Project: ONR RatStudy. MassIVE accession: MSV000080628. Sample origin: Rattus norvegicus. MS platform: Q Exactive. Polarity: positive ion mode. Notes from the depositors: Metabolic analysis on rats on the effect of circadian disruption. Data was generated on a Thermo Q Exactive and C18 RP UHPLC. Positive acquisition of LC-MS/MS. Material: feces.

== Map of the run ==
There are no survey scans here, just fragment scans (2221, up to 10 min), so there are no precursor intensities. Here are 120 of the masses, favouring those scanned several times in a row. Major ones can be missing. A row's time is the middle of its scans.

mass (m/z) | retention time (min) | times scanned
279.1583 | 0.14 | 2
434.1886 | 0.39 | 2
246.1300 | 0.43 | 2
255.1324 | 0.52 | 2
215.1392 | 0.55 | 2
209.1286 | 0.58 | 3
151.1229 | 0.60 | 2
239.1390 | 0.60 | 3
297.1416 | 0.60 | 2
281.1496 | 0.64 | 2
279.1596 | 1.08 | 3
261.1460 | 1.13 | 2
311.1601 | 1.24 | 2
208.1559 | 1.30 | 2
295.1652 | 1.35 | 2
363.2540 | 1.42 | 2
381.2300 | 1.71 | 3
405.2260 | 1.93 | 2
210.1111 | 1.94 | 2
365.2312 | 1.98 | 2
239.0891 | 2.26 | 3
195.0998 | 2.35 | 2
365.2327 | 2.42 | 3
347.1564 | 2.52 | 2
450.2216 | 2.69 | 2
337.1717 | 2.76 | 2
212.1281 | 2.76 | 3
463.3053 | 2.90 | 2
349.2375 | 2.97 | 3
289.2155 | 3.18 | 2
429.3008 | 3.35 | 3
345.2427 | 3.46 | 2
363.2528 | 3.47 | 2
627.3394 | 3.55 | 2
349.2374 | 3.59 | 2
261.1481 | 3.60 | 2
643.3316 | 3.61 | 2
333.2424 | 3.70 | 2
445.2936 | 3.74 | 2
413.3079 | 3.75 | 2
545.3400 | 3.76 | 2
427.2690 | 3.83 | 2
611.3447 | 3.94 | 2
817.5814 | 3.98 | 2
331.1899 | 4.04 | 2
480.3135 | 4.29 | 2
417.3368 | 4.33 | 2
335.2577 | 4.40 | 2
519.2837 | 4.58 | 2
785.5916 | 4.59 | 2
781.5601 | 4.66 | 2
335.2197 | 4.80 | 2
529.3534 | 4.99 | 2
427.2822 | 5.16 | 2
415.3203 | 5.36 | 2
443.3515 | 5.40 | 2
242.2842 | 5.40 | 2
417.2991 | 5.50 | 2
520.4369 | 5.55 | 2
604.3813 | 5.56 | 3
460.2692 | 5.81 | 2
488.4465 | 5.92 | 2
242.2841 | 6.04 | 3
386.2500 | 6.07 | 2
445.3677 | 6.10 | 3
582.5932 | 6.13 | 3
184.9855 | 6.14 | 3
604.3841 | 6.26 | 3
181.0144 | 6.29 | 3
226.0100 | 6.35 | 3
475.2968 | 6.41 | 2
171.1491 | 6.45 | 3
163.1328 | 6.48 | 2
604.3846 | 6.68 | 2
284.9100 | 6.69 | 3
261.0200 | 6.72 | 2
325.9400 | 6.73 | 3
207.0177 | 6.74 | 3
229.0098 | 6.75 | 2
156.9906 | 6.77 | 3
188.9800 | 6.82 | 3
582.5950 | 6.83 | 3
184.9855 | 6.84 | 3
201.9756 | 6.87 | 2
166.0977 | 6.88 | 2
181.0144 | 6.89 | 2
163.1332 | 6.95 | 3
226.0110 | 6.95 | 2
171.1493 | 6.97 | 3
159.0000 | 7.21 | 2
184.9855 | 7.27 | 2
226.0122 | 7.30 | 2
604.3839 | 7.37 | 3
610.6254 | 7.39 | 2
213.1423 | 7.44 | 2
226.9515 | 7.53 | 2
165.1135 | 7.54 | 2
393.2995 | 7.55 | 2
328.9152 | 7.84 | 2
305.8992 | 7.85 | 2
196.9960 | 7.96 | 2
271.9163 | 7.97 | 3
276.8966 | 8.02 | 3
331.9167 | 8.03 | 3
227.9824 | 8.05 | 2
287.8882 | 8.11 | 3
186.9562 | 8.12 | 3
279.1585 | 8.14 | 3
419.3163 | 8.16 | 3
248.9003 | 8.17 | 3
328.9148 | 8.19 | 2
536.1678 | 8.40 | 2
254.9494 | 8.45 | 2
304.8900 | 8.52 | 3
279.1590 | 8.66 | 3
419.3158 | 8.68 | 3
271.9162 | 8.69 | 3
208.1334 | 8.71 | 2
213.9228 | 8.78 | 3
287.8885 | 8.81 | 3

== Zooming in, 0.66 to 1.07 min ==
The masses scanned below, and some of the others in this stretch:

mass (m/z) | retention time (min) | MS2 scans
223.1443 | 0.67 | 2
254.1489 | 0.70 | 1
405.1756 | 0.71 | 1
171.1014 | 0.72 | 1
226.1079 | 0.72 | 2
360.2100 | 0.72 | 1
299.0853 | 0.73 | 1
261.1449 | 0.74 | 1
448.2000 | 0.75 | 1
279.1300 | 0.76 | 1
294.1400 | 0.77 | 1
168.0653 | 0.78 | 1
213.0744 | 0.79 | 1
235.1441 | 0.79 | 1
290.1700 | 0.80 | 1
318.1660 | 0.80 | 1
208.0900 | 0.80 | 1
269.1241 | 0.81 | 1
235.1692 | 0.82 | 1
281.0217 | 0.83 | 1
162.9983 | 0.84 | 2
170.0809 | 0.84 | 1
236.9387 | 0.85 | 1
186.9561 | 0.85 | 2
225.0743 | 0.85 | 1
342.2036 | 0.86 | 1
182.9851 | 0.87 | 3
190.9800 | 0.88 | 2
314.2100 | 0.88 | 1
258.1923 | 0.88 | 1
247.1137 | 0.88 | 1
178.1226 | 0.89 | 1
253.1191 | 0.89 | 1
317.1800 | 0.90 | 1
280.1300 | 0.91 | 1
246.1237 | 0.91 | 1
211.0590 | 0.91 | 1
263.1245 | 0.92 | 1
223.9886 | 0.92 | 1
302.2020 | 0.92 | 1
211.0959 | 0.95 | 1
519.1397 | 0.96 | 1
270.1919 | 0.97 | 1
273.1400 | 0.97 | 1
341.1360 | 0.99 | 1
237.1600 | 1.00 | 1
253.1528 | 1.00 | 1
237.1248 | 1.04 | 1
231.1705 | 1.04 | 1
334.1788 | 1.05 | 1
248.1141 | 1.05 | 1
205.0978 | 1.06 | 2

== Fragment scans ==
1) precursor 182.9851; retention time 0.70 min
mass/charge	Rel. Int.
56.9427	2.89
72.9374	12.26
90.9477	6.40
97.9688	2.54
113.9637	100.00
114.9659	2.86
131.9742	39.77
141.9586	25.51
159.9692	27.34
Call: Reads as inorganic or metal-containing ion.

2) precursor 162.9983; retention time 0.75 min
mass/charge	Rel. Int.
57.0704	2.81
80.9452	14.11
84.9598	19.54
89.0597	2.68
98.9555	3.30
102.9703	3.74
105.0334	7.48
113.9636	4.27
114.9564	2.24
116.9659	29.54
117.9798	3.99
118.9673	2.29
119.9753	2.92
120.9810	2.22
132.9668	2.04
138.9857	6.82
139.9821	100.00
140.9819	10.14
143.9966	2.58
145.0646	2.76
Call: Reads as inorganic or metal-containing ion.

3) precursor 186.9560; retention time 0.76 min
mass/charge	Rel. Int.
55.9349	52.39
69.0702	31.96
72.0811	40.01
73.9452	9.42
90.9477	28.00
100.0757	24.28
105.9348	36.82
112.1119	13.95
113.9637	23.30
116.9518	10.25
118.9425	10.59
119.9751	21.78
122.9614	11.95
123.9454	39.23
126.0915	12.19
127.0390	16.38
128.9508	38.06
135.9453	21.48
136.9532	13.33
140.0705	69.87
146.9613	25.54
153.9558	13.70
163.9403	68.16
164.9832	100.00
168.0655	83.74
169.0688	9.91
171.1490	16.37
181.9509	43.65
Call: Reads as inorganic or metal-containing ion.

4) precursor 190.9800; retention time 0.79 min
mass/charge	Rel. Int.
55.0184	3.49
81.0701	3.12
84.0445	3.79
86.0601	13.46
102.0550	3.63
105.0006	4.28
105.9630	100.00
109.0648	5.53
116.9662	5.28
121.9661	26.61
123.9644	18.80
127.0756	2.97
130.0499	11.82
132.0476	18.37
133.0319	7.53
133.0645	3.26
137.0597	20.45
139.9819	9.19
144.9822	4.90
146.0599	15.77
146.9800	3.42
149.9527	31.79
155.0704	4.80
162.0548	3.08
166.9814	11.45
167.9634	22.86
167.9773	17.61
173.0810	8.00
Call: Reads as inorganic or metal-containing ion.

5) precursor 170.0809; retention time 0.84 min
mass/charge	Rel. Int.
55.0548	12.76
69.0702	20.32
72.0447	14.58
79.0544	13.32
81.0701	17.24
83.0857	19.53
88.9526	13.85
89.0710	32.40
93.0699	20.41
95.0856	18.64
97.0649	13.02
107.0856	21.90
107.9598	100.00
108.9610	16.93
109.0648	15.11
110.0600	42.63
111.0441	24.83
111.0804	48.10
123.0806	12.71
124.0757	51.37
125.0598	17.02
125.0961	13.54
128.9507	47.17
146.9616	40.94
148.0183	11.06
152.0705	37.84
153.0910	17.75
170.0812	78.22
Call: The ion is C8H12NO3+.
Fragment ions: 170.0812 = C8H12NO3+ precursor; 152.0705 = C8H10NO2+; 125.0598 = C7H9O2+; 124.0757 = C7H10NO+; 111.0804 = C7H11O+; 111.0441 = C6H7O2+; 110.0600 = C6H8NO+; 109.0648 = C7H9O+; 97.0649 = C6H9O+; 95.0856 = C7H11+; 93.0699 = C7H9+; 83.0857 = C6H11+; 81.0701 = C6H9+; 79.0544 = C6H7+; 72.0447 = C3H6NO+; 69.0702 = C5H9+; 55.0548 = C4H7+

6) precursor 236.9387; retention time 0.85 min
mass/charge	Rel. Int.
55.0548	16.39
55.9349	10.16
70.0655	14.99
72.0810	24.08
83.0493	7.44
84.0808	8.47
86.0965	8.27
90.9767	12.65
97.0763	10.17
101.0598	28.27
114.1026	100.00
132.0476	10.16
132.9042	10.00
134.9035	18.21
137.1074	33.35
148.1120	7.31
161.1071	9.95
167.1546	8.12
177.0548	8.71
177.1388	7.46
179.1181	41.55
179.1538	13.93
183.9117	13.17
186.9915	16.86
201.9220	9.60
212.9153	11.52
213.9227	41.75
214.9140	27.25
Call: Reads as iron adduct ion (FeC4H7NO5S+).

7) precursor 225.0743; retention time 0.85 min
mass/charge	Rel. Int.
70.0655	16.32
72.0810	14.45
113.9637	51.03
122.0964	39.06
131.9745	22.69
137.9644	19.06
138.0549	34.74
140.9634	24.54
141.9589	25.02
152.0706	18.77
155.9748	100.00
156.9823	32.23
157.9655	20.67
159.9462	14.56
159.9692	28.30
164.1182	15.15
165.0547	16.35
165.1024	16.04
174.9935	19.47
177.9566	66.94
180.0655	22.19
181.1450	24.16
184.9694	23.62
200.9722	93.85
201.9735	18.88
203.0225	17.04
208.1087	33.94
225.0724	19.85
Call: By mass alone: 72.0810 C4H10N+, 70.0655 C4H8N+. Often a marker: 70.0655 (proline immonium); isomers are possible.

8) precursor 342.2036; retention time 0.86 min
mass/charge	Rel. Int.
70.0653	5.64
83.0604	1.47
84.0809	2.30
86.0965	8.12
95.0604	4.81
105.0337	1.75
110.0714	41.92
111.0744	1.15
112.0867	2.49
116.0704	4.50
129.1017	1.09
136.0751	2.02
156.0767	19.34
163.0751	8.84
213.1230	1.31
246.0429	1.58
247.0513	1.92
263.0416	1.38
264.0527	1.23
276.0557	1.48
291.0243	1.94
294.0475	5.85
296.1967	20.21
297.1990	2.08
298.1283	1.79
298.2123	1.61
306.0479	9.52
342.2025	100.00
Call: Ion C16H28N3O5+, likely [M+H]+ of C16H27N3O5; structure open. A better scan would help confirm this.
Candidates for C16H27N3O5 [M+H]+, with the chance of each: O=C(CC(O)CCCCCCCO)NC(Cc1cnc[nH]1)C(=O)O (in silico) (0.11); other (0.89)
Fragment ions: 342.2025 = C16H28N3O5+ precursor; 296.1967 = C15H26N3O3+; 163.0751 = C10H11O2+; 156.0767 = C6H10N3O2+; 136.0751 = C8H10NO+; 116.0704 = C5H10NO2+; 112.0867 = C5H10N3+; 110.0714 = C5H8N3+; 105.0337 = C7H5O+; 95.0604 = C5H7N2+; 86.0965 = C5H12N+; 84.0809 = C5H10N+; 70.0653 = C4H8N+

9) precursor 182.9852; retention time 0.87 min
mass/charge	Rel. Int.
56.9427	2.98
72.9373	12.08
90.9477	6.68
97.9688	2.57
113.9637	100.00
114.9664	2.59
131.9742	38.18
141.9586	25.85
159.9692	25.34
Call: Reads as inorganic or metal-containing ion.

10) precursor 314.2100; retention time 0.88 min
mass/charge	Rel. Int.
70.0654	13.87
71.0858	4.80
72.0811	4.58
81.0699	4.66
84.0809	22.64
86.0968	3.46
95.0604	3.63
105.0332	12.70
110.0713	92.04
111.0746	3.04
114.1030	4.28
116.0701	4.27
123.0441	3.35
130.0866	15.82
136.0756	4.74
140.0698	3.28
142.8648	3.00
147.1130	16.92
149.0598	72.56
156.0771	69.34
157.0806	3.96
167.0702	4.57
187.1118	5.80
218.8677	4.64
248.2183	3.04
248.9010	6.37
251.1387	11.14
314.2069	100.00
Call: Tentative composition C15H28N3O4+.
Fragment ions: 314.2069 = C15H28N3O4+ precursor; 251.1387 = C13H19N2O3+; 187.1118 = C13H15O+; 167.0702 = C9H11O3+; 156.0771 = C6H10N3O2+; 149.0598 = C9H9O2+; 147.1130 = C6H15N2O2+; 136.0756 = C8H10NO+; 130.0866 = C6H12NO2+; 116.0701 = C5H10NO2+; 114.1030 = C5H12N3+; 110.0713 = C5H8N3+; 105.0332 = C7H5O+; 84.0809 = C5H10N+; 81.0699 = C6H9+; 72.0811 = C4H10N+; 71.0858 = C5H11+; 70.0654 = C4H8N+

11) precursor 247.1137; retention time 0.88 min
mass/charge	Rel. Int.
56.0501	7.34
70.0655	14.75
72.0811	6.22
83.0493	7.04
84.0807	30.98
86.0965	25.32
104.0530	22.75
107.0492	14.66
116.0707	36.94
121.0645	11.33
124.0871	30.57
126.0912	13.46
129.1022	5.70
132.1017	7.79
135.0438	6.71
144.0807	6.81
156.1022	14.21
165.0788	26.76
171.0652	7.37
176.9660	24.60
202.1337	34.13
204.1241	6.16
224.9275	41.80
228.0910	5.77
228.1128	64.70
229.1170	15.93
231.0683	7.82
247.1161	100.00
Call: Unassigned.

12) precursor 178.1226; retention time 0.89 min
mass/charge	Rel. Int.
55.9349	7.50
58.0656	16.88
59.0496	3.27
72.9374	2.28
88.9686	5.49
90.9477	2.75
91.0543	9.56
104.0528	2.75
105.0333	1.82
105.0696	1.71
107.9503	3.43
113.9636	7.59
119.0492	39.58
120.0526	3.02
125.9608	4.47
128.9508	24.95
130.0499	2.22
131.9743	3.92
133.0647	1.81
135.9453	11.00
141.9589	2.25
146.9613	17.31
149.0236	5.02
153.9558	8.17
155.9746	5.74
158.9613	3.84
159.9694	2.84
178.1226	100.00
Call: Tentatively trimethyl(phenacyl)azanium, C[N+](C)(C)CC(=O)c1ccccc1 or a related isomer (C11H16NO, [M]+).

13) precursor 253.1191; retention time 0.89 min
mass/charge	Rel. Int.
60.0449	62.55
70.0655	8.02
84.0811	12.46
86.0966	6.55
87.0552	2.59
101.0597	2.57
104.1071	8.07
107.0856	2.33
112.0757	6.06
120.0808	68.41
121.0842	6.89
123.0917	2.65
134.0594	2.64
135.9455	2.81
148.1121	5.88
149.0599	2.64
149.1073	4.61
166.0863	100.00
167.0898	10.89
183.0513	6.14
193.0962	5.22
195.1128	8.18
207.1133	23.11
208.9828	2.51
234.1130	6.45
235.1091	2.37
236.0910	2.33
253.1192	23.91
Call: Level 3: C12H16N2O4 | [M+H]+ | Ser-phe or isomer | NC(CO)C(=O)NC(Cc1ccccc1)C(=O)O. Belongs to Organic acids and derivatives / Carboxylic acids and derivatives.
Fragment ions: 253.1192 = C12H17N2O4+ precursor; 235.1091 = C12H15N2O3+; 207.1133 = C11H15N2O2+; 195.1128 = C10H15N2O2+; 166.0863 = C9H12NO2+; 149.0599 = C9H9O2+; 120.0808 = C8H10N+; 87.0552 = C3H7N2O+; 86.0966 = C5H12N+; 84.0811 = C5H10N+; 70.0655 = C4H8N+; 60.0449 = C2H6NO+

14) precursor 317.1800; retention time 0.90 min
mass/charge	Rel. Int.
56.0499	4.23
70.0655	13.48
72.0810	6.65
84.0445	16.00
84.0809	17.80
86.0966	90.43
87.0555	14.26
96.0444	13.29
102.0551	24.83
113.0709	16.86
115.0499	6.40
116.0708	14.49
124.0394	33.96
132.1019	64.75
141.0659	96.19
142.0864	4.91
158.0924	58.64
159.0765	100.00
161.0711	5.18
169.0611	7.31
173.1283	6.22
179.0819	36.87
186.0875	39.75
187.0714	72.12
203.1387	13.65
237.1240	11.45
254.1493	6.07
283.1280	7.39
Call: Ion C13H25N4O5+, likely [M+H]+ of C13H24N4O5; structure open.
Candidates for C13H24N4O5 [M+H]+, with the chance of each: Gln-Gly-Leu, CC(C)CC(NC(=O)CNC(=O)C(N)CCC(N)=O)C(=O)O (0.05); Gln-Gly-Ile, CCC(C)C(NC(=O)CNC(=O)C(N)CCC(N)=O)C(=O)O (0.05); other (0.90)
Fragment ions: 254.1493 = C12H20N3O3+; 237.1240 = C12H17N2O3+; 203.1387 = C9H19N2O3+; 187.0714 = C7H11N2O4+; 186.0875 = C7H12N3O3+; 173.1283 = C8H17N2O2+; 169.0611 = C7H9N2O3+; 161.0711 = C9H9N2O+; 159.0765 = C6H11N2O3+; 158.0924 = C6H12N3O2+; 142.0864 = C7H12NO2+; 141.0659 = C6H9N2O2+; 132.1019 = C6H14NO2+; 124.0394 = C6H6NO2+; 116.0708 = C5H10NO2+; 115.0499 = C4H7N2O2+; 113.0709 = C5H9N2O+; 102.0551 = C4H8NO2+; 96.0444 = C5H6NO+; 87.0555 = C3H7N2O+; 86.0966 = C5H12N+; 84.0809 = C5H10N+; 84.0445 = C4H6NO+; 72.0810 = C4H10N+; 70.0655 = C4H8N+; 56.0499 = C3H6N+

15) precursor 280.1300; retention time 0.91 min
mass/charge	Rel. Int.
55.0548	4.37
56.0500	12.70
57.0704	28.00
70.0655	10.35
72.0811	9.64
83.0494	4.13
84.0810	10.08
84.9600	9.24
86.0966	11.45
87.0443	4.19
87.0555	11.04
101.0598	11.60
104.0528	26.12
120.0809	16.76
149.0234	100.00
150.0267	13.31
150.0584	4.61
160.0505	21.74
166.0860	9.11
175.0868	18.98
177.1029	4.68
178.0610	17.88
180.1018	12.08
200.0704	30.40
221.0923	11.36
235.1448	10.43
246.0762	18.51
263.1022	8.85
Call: Tentatively asparaginyl-phenylalanine, NC(=O)CC(N)C(=O)NC(Cc1ccccc1)C(=O)O or a related isomer (C13H17N3O4, [M+H]+).
Candidates for C13H17N3O4 [M+H]+, with the chance of each: asparaginyl-phenylalanine, NC(=O)CC(N)C(=O)NC(Cc1ccccc1)C(=O)O (0.45); other (0.55)
Fragment ions: 263.1022 = C13H15N2O4+; 221.0923 = C11H13N2O3+; 200.0704 = C12H10NO2+; 180.1018 = C10H14NO2+; 178.0610 = C8H8N3O2+; 177.1029 = C10H13N2O+; 175.0868 = C10H11N2O+; 166.0860 = C9H12NO2+; 160.0505 = C8H6N3O+; 149.0234 = C8H5O3+; 120.0809 = C8H10N+; 101.0598 = C5H9O2+; 87.0555 = C3H7N2O+; 87.0443 = C4H7O2+; 86.0966 = C5H12N+; 84.0810 = C5H10N+; 83.0494 = C5H7O+; 72.0811 = C4H10N+; 70.0655 = C4H8N+; 57.0704 = C4H9+; 56.0500 = C3H6N+; 55.0548 = C4H7+

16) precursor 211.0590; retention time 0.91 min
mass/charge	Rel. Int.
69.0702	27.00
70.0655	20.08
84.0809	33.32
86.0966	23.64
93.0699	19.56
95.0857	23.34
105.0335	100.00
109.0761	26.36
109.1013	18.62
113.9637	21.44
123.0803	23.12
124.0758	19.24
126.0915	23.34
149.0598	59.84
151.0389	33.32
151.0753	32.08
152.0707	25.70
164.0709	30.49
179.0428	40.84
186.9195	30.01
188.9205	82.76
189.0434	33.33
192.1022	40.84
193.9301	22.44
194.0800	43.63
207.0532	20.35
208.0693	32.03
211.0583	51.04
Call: Losses from the precursor: C2H4O2 to 151.0389. By mass alone: 93.0699 C7H9+, 69.0702 C5H9+.

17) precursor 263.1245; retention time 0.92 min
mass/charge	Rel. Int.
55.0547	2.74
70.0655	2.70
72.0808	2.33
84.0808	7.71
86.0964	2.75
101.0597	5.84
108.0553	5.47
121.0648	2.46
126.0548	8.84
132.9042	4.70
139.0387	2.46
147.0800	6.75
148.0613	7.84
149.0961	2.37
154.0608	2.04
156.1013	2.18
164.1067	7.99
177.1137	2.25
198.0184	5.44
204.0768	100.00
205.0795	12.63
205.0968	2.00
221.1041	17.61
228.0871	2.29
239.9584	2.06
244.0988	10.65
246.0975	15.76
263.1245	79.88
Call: Losses from the precursor: NH3 to 246.0975. By mass alone: 84.0808 C5H10N+.

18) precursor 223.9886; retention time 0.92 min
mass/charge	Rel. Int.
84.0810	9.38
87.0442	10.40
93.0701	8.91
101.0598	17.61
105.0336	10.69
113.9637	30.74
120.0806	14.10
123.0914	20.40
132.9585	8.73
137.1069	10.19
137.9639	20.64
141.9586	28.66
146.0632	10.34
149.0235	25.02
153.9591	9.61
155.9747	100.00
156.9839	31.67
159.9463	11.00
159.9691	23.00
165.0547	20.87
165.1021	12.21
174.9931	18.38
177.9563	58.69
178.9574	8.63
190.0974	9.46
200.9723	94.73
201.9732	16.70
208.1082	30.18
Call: Reads as inorganic or metal-containing ion.

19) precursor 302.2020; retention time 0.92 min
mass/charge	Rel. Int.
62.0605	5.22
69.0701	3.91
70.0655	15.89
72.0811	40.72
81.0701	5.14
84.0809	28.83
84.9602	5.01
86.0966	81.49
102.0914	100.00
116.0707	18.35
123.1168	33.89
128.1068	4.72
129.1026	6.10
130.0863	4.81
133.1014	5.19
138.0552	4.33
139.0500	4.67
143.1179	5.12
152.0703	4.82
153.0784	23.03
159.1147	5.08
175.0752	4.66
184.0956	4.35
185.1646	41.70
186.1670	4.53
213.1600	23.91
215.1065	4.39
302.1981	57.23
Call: By mass alone: 86.0966 C5H12N+, 84.0809 C5H10N+, 81.0701 C6H9+, 72.0811 C4H10N+, 70.0655 C4H8N+, 62.0605 C2H8NO+. Often a marker: 86.0966 (leucine or isoleucine immonium), 84.0809 (lysine or pipecolate immonium), 70.0655 (proline immonium); isomers are possible.

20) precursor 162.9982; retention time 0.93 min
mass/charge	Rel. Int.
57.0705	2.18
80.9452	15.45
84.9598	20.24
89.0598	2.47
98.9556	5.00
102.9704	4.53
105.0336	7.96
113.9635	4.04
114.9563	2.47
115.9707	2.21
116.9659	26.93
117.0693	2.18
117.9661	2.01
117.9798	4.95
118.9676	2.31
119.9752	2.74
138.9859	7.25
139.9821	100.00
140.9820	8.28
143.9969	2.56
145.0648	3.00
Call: Reads as inorganic or metal-containing ion.

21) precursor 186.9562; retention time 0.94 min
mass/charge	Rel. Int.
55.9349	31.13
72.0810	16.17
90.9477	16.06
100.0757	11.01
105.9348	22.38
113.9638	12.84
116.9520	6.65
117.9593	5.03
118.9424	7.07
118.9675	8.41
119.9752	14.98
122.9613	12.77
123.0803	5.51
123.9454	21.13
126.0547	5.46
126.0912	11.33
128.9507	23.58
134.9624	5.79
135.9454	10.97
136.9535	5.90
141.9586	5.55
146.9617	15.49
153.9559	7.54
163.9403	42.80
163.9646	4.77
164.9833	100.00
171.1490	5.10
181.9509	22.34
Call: Reads as inorganic or metal-containing ion.

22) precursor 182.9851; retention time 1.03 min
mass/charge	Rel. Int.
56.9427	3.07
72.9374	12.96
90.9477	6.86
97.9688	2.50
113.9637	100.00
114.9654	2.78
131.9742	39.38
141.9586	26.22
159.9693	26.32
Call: Reads as inorganic or metal-containing ion.

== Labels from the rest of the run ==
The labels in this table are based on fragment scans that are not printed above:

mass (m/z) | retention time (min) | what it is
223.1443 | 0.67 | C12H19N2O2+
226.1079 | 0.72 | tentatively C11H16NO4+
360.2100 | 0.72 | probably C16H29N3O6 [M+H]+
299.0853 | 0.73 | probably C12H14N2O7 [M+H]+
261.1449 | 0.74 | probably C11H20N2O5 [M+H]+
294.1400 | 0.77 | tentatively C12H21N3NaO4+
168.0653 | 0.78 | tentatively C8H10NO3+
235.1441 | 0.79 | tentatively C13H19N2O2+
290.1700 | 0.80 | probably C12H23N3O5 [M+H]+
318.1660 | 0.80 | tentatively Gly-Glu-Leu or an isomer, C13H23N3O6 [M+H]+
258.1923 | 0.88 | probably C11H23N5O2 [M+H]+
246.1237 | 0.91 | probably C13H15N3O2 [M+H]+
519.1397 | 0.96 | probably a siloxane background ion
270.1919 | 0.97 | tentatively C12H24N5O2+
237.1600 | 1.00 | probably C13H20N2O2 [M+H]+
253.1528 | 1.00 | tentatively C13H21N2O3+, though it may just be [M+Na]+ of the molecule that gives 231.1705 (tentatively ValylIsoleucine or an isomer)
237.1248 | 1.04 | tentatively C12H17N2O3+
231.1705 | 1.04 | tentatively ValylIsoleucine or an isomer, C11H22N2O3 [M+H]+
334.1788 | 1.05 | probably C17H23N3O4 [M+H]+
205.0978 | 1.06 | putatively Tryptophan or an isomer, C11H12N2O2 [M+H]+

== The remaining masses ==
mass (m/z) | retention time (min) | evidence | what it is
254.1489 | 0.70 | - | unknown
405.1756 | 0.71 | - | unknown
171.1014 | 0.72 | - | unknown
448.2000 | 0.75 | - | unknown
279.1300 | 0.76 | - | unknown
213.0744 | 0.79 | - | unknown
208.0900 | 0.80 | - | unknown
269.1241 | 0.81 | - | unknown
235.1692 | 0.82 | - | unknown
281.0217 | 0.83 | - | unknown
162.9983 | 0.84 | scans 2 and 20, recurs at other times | probably an inorganic or metal-containing ion (perhaps background, or a peak's tail)
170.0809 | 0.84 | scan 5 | C8H12NO3+
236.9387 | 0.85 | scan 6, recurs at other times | probably an iron adduct ion (perhaps background, or a peak's tail)
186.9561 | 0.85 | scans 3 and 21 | probably an inorganic or metal-containing ion
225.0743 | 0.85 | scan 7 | unknown
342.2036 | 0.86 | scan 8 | probably C16H27N3O5 [M+H]+
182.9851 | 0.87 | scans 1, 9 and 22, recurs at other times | probably an inorganic or metal-containing ion (perhaps background, or a peak's tail)
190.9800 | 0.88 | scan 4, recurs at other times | probably an inorganic or metal-containing ion (perhaps background, or a peak's tail)
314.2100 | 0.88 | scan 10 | tentatively C15H28N3O4+
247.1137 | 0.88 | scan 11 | unknown
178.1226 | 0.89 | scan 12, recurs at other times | tentatively trimethyl(phenacyl)azanium or an isomer, C11H16NO [M]+ (perhaps background, or a peak's tail)
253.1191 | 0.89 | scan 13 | tentatively Ser-phe or an isomer, C12H16N2O4 [M+H]+
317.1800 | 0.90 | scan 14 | probably C13H24N4O5 [M+H]+
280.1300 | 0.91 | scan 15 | tentatively asparaginyl-phenylalanine or an isomer, C13H17N3O4 [M+H]+
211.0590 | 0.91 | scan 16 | unknown
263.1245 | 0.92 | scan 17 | unknown
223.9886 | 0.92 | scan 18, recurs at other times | probably an inorganic or metal-containing ion (perhaps background, or a peak's tail)
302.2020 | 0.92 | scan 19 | unknown
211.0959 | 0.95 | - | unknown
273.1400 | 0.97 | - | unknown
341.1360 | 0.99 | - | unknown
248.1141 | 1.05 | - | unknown